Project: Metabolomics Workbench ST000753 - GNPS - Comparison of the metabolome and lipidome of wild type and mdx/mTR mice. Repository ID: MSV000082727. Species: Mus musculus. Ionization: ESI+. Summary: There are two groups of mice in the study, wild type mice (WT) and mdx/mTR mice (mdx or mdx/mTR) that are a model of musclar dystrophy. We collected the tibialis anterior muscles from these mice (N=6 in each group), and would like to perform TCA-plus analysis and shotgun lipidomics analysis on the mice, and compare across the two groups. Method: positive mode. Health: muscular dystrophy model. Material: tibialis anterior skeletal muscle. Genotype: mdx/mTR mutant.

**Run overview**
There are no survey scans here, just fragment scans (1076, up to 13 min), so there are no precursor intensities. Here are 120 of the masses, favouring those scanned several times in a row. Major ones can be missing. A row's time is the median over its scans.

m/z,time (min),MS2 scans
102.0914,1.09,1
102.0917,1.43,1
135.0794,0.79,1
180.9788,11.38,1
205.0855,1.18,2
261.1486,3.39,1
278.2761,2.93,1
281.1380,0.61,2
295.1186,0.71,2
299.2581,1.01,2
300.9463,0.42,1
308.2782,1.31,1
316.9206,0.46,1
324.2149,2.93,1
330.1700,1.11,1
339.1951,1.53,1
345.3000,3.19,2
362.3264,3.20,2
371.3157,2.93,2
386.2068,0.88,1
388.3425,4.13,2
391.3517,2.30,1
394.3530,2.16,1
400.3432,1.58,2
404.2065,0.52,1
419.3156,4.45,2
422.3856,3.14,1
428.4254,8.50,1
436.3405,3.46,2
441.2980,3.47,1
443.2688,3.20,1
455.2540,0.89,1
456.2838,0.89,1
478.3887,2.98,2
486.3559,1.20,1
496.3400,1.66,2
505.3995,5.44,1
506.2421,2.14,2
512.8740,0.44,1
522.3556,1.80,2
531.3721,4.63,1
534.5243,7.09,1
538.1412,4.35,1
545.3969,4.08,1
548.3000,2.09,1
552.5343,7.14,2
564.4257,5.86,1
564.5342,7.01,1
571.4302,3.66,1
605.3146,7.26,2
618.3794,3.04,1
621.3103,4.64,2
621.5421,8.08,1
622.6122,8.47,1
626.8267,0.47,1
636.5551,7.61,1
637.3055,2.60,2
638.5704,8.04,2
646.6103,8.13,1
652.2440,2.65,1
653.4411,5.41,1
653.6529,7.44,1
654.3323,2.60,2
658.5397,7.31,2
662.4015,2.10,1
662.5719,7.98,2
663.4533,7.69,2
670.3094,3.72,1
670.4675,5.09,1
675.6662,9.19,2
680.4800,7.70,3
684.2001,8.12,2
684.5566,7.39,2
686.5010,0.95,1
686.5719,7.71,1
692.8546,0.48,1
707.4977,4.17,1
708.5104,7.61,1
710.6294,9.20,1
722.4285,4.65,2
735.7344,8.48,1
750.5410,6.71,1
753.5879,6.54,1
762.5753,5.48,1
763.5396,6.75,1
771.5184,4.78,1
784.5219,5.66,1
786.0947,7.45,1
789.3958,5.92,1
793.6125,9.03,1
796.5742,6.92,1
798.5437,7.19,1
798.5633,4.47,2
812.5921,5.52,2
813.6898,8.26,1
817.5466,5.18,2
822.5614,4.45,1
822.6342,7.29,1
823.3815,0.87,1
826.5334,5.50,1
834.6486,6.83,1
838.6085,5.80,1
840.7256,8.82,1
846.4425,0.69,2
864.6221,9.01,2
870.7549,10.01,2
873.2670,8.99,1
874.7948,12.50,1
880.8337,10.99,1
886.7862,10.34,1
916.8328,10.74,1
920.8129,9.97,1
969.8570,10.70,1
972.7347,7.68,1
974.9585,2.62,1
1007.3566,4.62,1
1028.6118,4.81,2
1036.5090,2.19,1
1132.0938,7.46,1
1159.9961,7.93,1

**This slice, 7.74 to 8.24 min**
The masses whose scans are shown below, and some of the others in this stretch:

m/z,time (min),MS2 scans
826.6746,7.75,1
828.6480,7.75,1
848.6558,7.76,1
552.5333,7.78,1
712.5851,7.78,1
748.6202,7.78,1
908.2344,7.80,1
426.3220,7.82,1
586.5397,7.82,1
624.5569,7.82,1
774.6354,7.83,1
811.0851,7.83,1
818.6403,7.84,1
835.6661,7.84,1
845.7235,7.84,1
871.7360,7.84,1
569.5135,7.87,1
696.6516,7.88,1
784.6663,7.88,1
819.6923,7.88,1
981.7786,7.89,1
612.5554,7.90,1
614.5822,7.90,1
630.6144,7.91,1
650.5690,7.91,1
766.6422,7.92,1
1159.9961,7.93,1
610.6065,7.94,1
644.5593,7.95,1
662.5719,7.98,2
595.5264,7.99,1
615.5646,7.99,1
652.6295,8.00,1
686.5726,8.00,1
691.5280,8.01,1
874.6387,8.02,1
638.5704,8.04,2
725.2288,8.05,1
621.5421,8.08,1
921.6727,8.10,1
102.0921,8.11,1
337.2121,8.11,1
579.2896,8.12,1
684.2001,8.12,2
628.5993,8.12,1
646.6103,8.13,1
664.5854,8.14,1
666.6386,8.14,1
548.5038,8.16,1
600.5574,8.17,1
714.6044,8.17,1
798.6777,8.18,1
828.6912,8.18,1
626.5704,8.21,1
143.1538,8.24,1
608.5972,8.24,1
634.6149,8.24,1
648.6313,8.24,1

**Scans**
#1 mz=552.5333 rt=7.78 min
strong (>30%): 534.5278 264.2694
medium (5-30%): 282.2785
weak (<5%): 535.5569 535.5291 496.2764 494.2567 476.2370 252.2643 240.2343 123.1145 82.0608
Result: [M+H]+ of Cer 18:1;O2/17:0, C35H69NO3 (rule-based lipid annotation).
Assigned peaks:
282.2785 C18H36NO+
264.2694 C18H34N+

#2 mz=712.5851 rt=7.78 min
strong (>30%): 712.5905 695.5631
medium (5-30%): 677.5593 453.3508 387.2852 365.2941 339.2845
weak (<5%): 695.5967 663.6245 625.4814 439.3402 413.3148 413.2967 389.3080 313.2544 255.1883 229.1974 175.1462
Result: Ion formula probably C45H78NO5+.

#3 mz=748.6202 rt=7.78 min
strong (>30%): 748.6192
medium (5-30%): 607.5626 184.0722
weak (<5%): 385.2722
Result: Tentatively the lipid PC O-34:0 (C42H86NO7P, [M+H]+).
Assigned peaks:
748.6192 C42H87NO7P+ precursor
607.5626 C39H75O4+
184.0722 C5H15NO4P+

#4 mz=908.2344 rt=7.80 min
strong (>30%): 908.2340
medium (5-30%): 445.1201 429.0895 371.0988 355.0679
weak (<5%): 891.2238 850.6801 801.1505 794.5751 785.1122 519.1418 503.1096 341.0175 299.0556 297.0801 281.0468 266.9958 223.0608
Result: Reads as siloxane background ion.

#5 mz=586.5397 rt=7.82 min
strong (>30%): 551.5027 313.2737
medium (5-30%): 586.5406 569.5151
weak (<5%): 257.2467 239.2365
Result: Lipid: DG 16:0_16:0 (C35H68O5, [M+NH4]+).
Assigned peaks:
586.5406 C35H72NO5+ precursor
569.5151 C35H69O5+ (loss of NH3)
551.5027 C35H67O4+ (loss of H2O + NH3)
313.2737 C19H37O3+

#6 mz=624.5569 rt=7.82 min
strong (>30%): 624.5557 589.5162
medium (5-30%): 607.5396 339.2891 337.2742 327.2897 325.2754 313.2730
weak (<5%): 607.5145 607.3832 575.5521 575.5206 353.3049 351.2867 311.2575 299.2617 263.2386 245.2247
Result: diacylglycerol; DG 35:2; C38H70O5; [M+NH4]+.
Assigned peaks:
624.5557 C38H74NO5+ precursor
589.5162 C38H69O4+ (loss of H2O + NH3)
339.2891 C21H39O3+
337.2742 C21H37O3+
327.2897 C20H39O3+
325.2754 C23H35N+•
313.2730 C19H37O3+

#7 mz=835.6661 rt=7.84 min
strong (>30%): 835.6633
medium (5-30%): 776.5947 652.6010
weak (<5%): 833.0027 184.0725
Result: [M+Na]+ of SM 42:2;O2, C47H93N2O6P.
Assigned peaks:
835.6633 C47H93N2NaO6P+ precursor
776.5947 C44H84NNaO6P+ (loss of C3H9N)

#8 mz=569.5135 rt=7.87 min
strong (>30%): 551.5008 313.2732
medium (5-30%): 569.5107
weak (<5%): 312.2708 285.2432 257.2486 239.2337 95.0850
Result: Appears at about the same time as scan 5, and the two masses fit one molecule, C35H68O5, as [M+NH4]+ there and [M+H]+ here. So this ion is probably C35H69O5+.
Assigned peaks:
569.5107 C35H69O5+ precursor
551.5008 C35H67O4+ (loss of H2O)
313.2732 C19H37O3+

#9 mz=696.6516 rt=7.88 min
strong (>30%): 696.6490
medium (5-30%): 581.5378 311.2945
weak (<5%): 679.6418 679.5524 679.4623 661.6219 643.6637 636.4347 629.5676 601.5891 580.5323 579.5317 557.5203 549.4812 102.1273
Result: Tentatively 2-hydroxyethyl-methyl-bis(2-octadecanoyloxyethyl)azanium, CCCCCCCCCCCCCCCCCC(=O)OCC[N+](C)(CCO)CCOC(=O)CCCCCCCCCCCCCCCCC or a related isomer (C43H86NO5, [M]+).
Assigned peaks:
696.6490 C43H86NO5+ precursor
601.5891 C41H77O2+
580.5323 C36H70NO4+
579.5317 C37H71O4+
311.2945 C20H39O2+
Chance of each structure:
2-hydroxyethyl-methyl-bis(2-octadecanoyloxyethyl)azanium, CCCCCCCCCCCCCCCCCC(=O)OCC[N+](C)(CCO)CCOC(=O)CCCCCCCCCCCCCCCCC as [M]+ (41%)
CCCCCCCCCCCCCCCCCC(=O)OCCN(CCCO)CCOC(=O)CCCCCCCCCCCCCCCCC as [M+H]+ (7%)
other (52%)

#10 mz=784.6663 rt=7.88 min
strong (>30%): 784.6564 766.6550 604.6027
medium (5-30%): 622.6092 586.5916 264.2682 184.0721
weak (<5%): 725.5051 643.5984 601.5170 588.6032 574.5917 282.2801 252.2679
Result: Ion C46H90NO8+, likely [M+H]+ of C46H89NO8; structure open. Class: Sphingolipids.
Assigned peaks:
784.6564 C46H90NO8+ precursor
766.6550 C46H88NO7+ (loss of H2O)
622.6092 C40H80NO3+
604.6027 C40H78NO2+
586.5916 C40H76NO+
264.2682 C18H34N+

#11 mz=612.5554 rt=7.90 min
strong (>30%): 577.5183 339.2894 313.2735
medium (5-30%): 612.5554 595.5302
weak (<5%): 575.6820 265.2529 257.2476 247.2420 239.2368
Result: diacylglycerol; DG 16:0_18:1; C37H70O5; [M+NH4]+.
Assigned peaks:
612.5554 C37H74NO5+ precursor
595.5302 C37H71O5+ (loss of NH3)
577.5183 C37H69O4+ (loss of H2O + NH3)
339.2894 C21H39O3+
313.2735 C19H37O3+

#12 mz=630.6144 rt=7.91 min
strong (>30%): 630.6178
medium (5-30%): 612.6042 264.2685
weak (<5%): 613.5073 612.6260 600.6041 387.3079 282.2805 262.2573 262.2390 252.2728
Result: Ion C42H80NO2+, likely [M+H-H2O]+ of C42H81NO3; structure open. Class: Sphingolipids.
Assigned peaks:
630.6178 C42H80NO2+ precursor
612.6042 C42H78NO+ (loss of H2O)
600.6041 C41H78NO+ (loss of CH2O)
282.2805 C18H36NO+
264.2685 C18H34N+

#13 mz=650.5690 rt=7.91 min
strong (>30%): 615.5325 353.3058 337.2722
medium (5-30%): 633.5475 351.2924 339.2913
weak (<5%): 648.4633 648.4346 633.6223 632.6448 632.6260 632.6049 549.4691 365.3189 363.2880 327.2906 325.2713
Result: [M+NH4]+ of DG 18:2_19:1, C40H72O5 (rule-based lipid annotation).
Assigned peaks:
633.5475 C40H73O5+ (loss of NH3)
615.5325 C40H71O4+ (loss of H2O + NH3)
353.3058 C22H41O3+
337.2722 C21H37O3+

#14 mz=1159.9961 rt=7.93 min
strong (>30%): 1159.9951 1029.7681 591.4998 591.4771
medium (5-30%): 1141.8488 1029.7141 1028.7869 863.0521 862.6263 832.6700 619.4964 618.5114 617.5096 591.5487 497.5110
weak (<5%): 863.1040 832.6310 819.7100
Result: Ion formula probably C70H136NaO10+. This ion alone may not settle the call.

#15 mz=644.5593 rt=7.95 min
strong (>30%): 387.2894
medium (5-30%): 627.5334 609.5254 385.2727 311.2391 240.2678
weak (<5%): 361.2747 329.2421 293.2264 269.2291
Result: Ion formula probably C41H74NO4+.
Assigned peaks:
627.5334 C41H71O4+ (loss of NH3)
609.5254 C41H69O3+ (loss of H2O + NH3)
387.2894 C25H39O3+
293.2264 C22H29+
240.2678 C16H34N+

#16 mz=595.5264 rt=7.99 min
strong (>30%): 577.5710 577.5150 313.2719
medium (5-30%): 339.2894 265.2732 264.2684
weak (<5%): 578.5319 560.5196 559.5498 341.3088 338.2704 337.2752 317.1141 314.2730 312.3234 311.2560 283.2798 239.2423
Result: Ion C37H71O5+, likely [M+H]+ of C37H70O5; structure open. Class: Glycerolipids.
Assigned peaks:
577.5150 C37H69O4+ (loss of H2O)
339.2894 C21H39O3+
337.2752 C21H37O3+
313.2719 C19H37O3+

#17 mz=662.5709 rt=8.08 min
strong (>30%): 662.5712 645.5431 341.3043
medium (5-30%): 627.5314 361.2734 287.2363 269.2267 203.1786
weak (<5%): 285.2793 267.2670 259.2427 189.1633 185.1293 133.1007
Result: [M+NH4]+ of DG 18:0_20:4, C41H72O5 (rule-based lipid annotation).
Assigned peaks:
662.5712 C41H76NO5+ precursor
645.5431 C41H73O5+ (loss of NH3)
627.5314 C41H71O4+ (loss of H2O + NH3)
361.2734 C23H37O3+
341.3043 C21H41O3+
287.2363 C20H31O+
269.2267 C20H29+
203.1786 C15H23+

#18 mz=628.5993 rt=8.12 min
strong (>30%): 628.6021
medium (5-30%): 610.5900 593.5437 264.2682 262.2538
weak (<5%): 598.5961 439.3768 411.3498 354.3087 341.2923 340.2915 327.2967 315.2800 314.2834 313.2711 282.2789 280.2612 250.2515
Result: Ion formula C42H78NO2+; adduct and structure open.
Assigned peaks:
628.6021 C42H78NO2+ precursor
610.5900 C42H76NO+ (loss of H2O)
314.2834 C22H36N+
282.2789 C18H36NO+
264.2682 C18H34N+
262.2538 C18H32N+
250.2515 C17H32N+

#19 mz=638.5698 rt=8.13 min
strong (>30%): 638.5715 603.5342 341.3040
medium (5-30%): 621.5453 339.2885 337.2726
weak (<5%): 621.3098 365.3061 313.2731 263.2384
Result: [M+NH4]+ of DG 36:2, C39H72O5 (rule-based lipid annotation). Sum composition; the individual chains are not resolved.
Assigned peaks:
638.5715 C39H76NO5+ precursor
621.5453 C39H73O5+ (loss of NH3)
603.5342 C39H71O4+ (loss of H2O + NH3)
341.3040 C21H41O3+
339.2885 C21H39O3+
337.2726 C21H37O3+
313.2731 C19H37O3+

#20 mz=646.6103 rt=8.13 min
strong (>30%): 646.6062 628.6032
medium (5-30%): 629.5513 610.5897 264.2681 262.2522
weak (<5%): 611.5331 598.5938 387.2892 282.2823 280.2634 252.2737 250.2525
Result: Ion C42H80NO3+, likely [M+H]+ of C42H79NO3; structure open. Class: Sphingolipids.
Assigned peaks:
646.6062 C42H80NO3+ precursor
628.6032 C42H78NO2+ (loss of H2O)
610.5897 C42H76NO+ (loss of 2 H2O)
264.2681 C18H34N+
262.2522 C18H32N+

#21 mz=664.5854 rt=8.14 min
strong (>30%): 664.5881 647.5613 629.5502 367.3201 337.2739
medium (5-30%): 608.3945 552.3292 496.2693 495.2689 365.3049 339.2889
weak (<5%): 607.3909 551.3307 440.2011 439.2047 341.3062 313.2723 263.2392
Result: Lipid: DG 38:3 (C41H74O5, [M+NH4]+).
Assigned peaks:
664.5881 C41H78NO5+ precursor
647.5613 C41H75O5+ (loss of NH3)
629.5502 C41H73O4+ (loss of H2O + NH3)
367.3201 C23H43O3+
365.3049 C23H41O3+
339.2889 C21H39O3+
337.2739 C21H37O3+

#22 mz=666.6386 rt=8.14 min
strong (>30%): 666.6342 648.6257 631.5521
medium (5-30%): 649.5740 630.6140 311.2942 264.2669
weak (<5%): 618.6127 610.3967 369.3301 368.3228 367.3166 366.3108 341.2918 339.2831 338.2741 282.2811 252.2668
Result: Ion C42H84NO4+, likely [M+H]+ of C42H83NO4; structure open. This scan alone may not settle the call.
Assigned peaks:
666.6342 C42H84NO4+ precursor
648.6257 C42H82NO3+ (loss of H2O)
630.6140 C42H80NO2+ (loss of 2 H2O)
311.2942 C20H39O2+
264.2669 C18H34N+
252.2668 C17H34N+

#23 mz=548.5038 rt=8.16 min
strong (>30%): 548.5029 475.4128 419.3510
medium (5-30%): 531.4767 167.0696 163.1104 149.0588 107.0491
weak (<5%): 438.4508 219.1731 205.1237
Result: Ion formula C35H66NO3+; adduct and structure open. Class: Fatty Acyls.
Assigned peaks:
548.5029 C35H66NO3+ precursor
531.4767 C35H63O3+ (loss of NH3)
475.4128 C31H55O3+ (loss of C4H11N)
419.3510 C27H47O3+
167.0696 C9H11O3+
149.0588 C9H9O2+
107.0491 C7H7O+

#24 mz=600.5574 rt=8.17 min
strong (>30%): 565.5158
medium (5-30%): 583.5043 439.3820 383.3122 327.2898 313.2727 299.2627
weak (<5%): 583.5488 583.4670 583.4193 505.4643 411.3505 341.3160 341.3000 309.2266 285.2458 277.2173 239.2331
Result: Level 3: DG 16:0_17:0 | C36H70O5 | [M+NH4]+.
Assigned peaks:
565.5158 C36H69O4+ (loss of H2O + NH3)
327.2898 C20H39O3+
313.2727 C19H37O3+

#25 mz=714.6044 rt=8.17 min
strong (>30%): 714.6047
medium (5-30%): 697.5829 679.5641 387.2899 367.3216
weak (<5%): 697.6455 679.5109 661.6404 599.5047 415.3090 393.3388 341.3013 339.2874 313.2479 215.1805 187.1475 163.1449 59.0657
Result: Lipid: DG 20:1_22:5 (C45H76O5, [M+NH4]+). Double-bond positions are not determined.
Assigned peaks:
714.6047 C45H80NO5+ precursor
679.5641 C45H75O4+ (loss of H2O + NH3)
599.5047 C39H67O4+
387.2899 C25H39O3+
367.3216 C23H43O3+
339.2874 C21H39O3+
187.1475 C14H19+

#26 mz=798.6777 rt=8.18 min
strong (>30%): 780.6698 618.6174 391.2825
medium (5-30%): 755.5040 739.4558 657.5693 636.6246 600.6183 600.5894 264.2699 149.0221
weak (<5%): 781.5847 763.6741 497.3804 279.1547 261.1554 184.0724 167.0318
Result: Ion C47H92NO8+, likely [M+H]+ of C47H91NO8; structure open. Class: Sphingolipids.
Assigned peaks:
780.6698 C47H90NO7+ (loss of H2O)
657.5693 C39H77O7+
636.6246 C41H82NO3+
618.6174 C41H80NO2+
600.5894 C37H78NO4+
391.2825 C24H39O4+
264.2699 C18H34N+

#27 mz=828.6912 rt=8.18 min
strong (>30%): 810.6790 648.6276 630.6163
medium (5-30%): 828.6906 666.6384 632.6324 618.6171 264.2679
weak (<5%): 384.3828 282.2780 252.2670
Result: Ion C48H94NO9+, likely [M+H]+ of C48H93NO9; structure open. Class: Sphingolipids.
Assigned peaks:
828.6906 C48H94NO9+ precursor
810.6790 C48H92NO8+ (loss of H2O)
666.6384 C42H84NO4+
648.6276 C42H82NO3+
632.6324 C42H82NO2+
630.6163 C42H80NO2+
618.6171 C41H80NO2+
264.2679 C18H34N+

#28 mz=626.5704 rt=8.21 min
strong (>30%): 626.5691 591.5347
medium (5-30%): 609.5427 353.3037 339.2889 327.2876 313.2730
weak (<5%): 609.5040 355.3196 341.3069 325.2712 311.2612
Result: Fragments are those of a diacylglycerol. Mass fits DG 35:1, C38H72O5, as [M+NH4]+. Only the total of carbons and double bonds is known.
Assigned peaks:
626.5691 C38H76NO5+ precursor
609.5427 C38H73O5+ (loss of NH3)
591.5347 C38H71O4+ (loss of H2O + NH3)
353.3037 C22H41O3+
339.2889 C21H39O3+
327.2876 C20H39O3+
313.2730 C19H37O3+

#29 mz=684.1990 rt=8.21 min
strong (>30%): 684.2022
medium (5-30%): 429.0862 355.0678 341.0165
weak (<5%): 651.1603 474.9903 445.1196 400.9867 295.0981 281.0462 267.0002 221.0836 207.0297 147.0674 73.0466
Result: Reads as siloxane background ion.

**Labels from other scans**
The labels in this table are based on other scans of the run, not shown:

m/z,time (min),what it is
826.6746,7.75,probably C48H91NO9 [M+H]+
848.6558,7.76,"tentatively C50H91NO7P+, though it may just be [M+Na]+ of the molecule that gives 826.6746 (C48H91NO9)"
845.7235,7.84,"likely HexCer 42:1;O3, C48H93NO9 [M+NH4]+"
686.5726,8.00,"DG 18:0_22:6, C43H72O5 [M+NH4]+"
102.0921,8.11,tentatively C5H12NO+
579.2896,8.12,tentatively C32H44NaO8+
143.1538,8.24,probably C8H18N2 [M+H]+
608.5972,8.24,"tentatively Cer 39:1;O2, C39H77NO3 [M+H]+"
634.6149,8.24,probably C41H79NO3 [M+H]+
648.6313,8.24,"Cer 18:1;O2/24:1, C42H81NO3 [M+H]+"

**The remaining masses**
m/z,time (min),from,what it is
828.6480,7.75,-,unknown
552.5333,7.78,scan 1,"Cer 18:1;O2/17:0, C35H69NO3 [M+H]+"
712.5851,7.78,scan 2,tentatively C45H78NO5+
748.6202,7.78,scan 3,"tentatively PC O-34:0, C42H86NO7P [M+H]+"
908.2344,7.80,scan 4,probably a siloxane background ion
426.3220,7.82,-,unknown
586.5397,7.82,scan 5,"DG 16:0_16:0, C35H68O5 [M+NH4]+"
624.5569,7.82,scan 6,"DG 35:2, C38H70O5 [M+NH4]+"
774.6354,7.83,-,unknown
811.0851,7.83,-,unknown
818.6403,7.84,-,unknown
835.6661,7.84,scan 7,"SM 42:2;O2, C47H93N2O6P [M+Na]+"
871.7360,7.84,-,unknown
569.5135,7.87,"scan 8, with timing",probably [M+H]+ of the molecule that gives 586.5397 (DG 16:0_16:0)
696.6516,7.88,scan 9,"tentatively 2-hydroxyethyl-methyl-bis(2-octadecanoyloxyethyl)azanium or an isomer, C43H86NO5 [M]+, usually a lab contaminant"
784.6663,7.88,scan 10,probably C46H89NO8 [M+H]+
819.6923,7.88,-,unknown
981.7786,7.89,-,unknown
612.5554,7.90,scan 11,"DG 16:0_18:1, C37H70O5 [M+NH4]+"
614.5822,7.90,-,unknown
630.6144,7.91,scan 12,probably C42H81NO3 [M+H-H2O]+
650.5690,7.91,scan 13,"DG 18:2_19:1, C40H72O5 [M+NH4]+"
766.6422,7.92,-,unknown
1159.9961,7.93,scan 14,tentatively C70H136NaO10+
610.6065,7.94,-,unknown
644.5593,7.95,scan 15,tentatively C41H74NO4+
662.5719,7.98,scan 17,"DG 18:0_20:4, C41H72O5 [M+NH4]+"
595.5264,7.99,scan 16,probably C37H70O5 [M+H]+
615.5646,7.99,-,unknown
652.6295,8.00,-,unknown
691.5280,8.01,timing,probably [M+Na]+ of the molecule that gives 686.5726 (DG 18:0_22:6)
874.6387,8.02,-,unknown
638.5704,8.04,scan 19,"DG 36:2, C39H72O5 [M+NH4]+"
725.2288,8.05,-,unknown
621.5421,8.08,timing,probably [M+H]+ of the molecule that gives 638.5704 (DG 36:2)
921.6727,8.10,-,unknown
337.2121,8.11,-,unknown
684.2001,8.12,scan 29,probably a siloxane background ion
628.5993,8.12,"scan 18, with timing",probably [M+H-H2O]+ of the molecule that gives 646.6103 (C42H79NO3)
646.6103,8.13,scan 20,probably C42H79NO3 [M+H]+
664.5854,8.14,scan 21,"DG 38:3, C41H74O5 [M+NH4]+"
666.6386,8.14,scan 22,probably C42H83NO4 [M+H]+
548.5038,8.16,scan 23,C35H66NO3+
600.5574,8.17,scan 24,"DG 16:0_17:0, C36H70O5 [M+NH4]+"
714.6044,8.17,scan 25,"DG 20:1_22:5, C45H76O5 [M+NH4]+"
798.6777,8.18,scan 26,probably C47H91NO8 [M+H]+
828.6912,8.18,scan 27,probably C48H93NO9 [M+H]+
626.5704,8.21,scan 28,"DG 35:1, C38H72O5 [M+NH4]+"

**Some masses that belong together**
- At 7.82 min, 2 masses probably come from one molecule, DG 16:0_16:0 (C35H68O5): 586.5397 [M+NH4]+ and 569.5135 [M+H]+.
- At 8.00 min, 2 masses probably come from one molecule, DG 18:0_22:6 (C43H72O5): 686.5726 [M+NH4]+ and 691.5280 [M+Na]+.
- At 8.04 min, 2 masses probably come from one molecule, DG 36:2 (C39H72O5): 638.5704 [M+NH4]+ and 621.5421 [M+H]+.
- At 8.13 min, 2 masses probably come from one molecule, C42H79NO3: 646.6103 [M+H]+ and 628.5993 [M+H-H2O]+.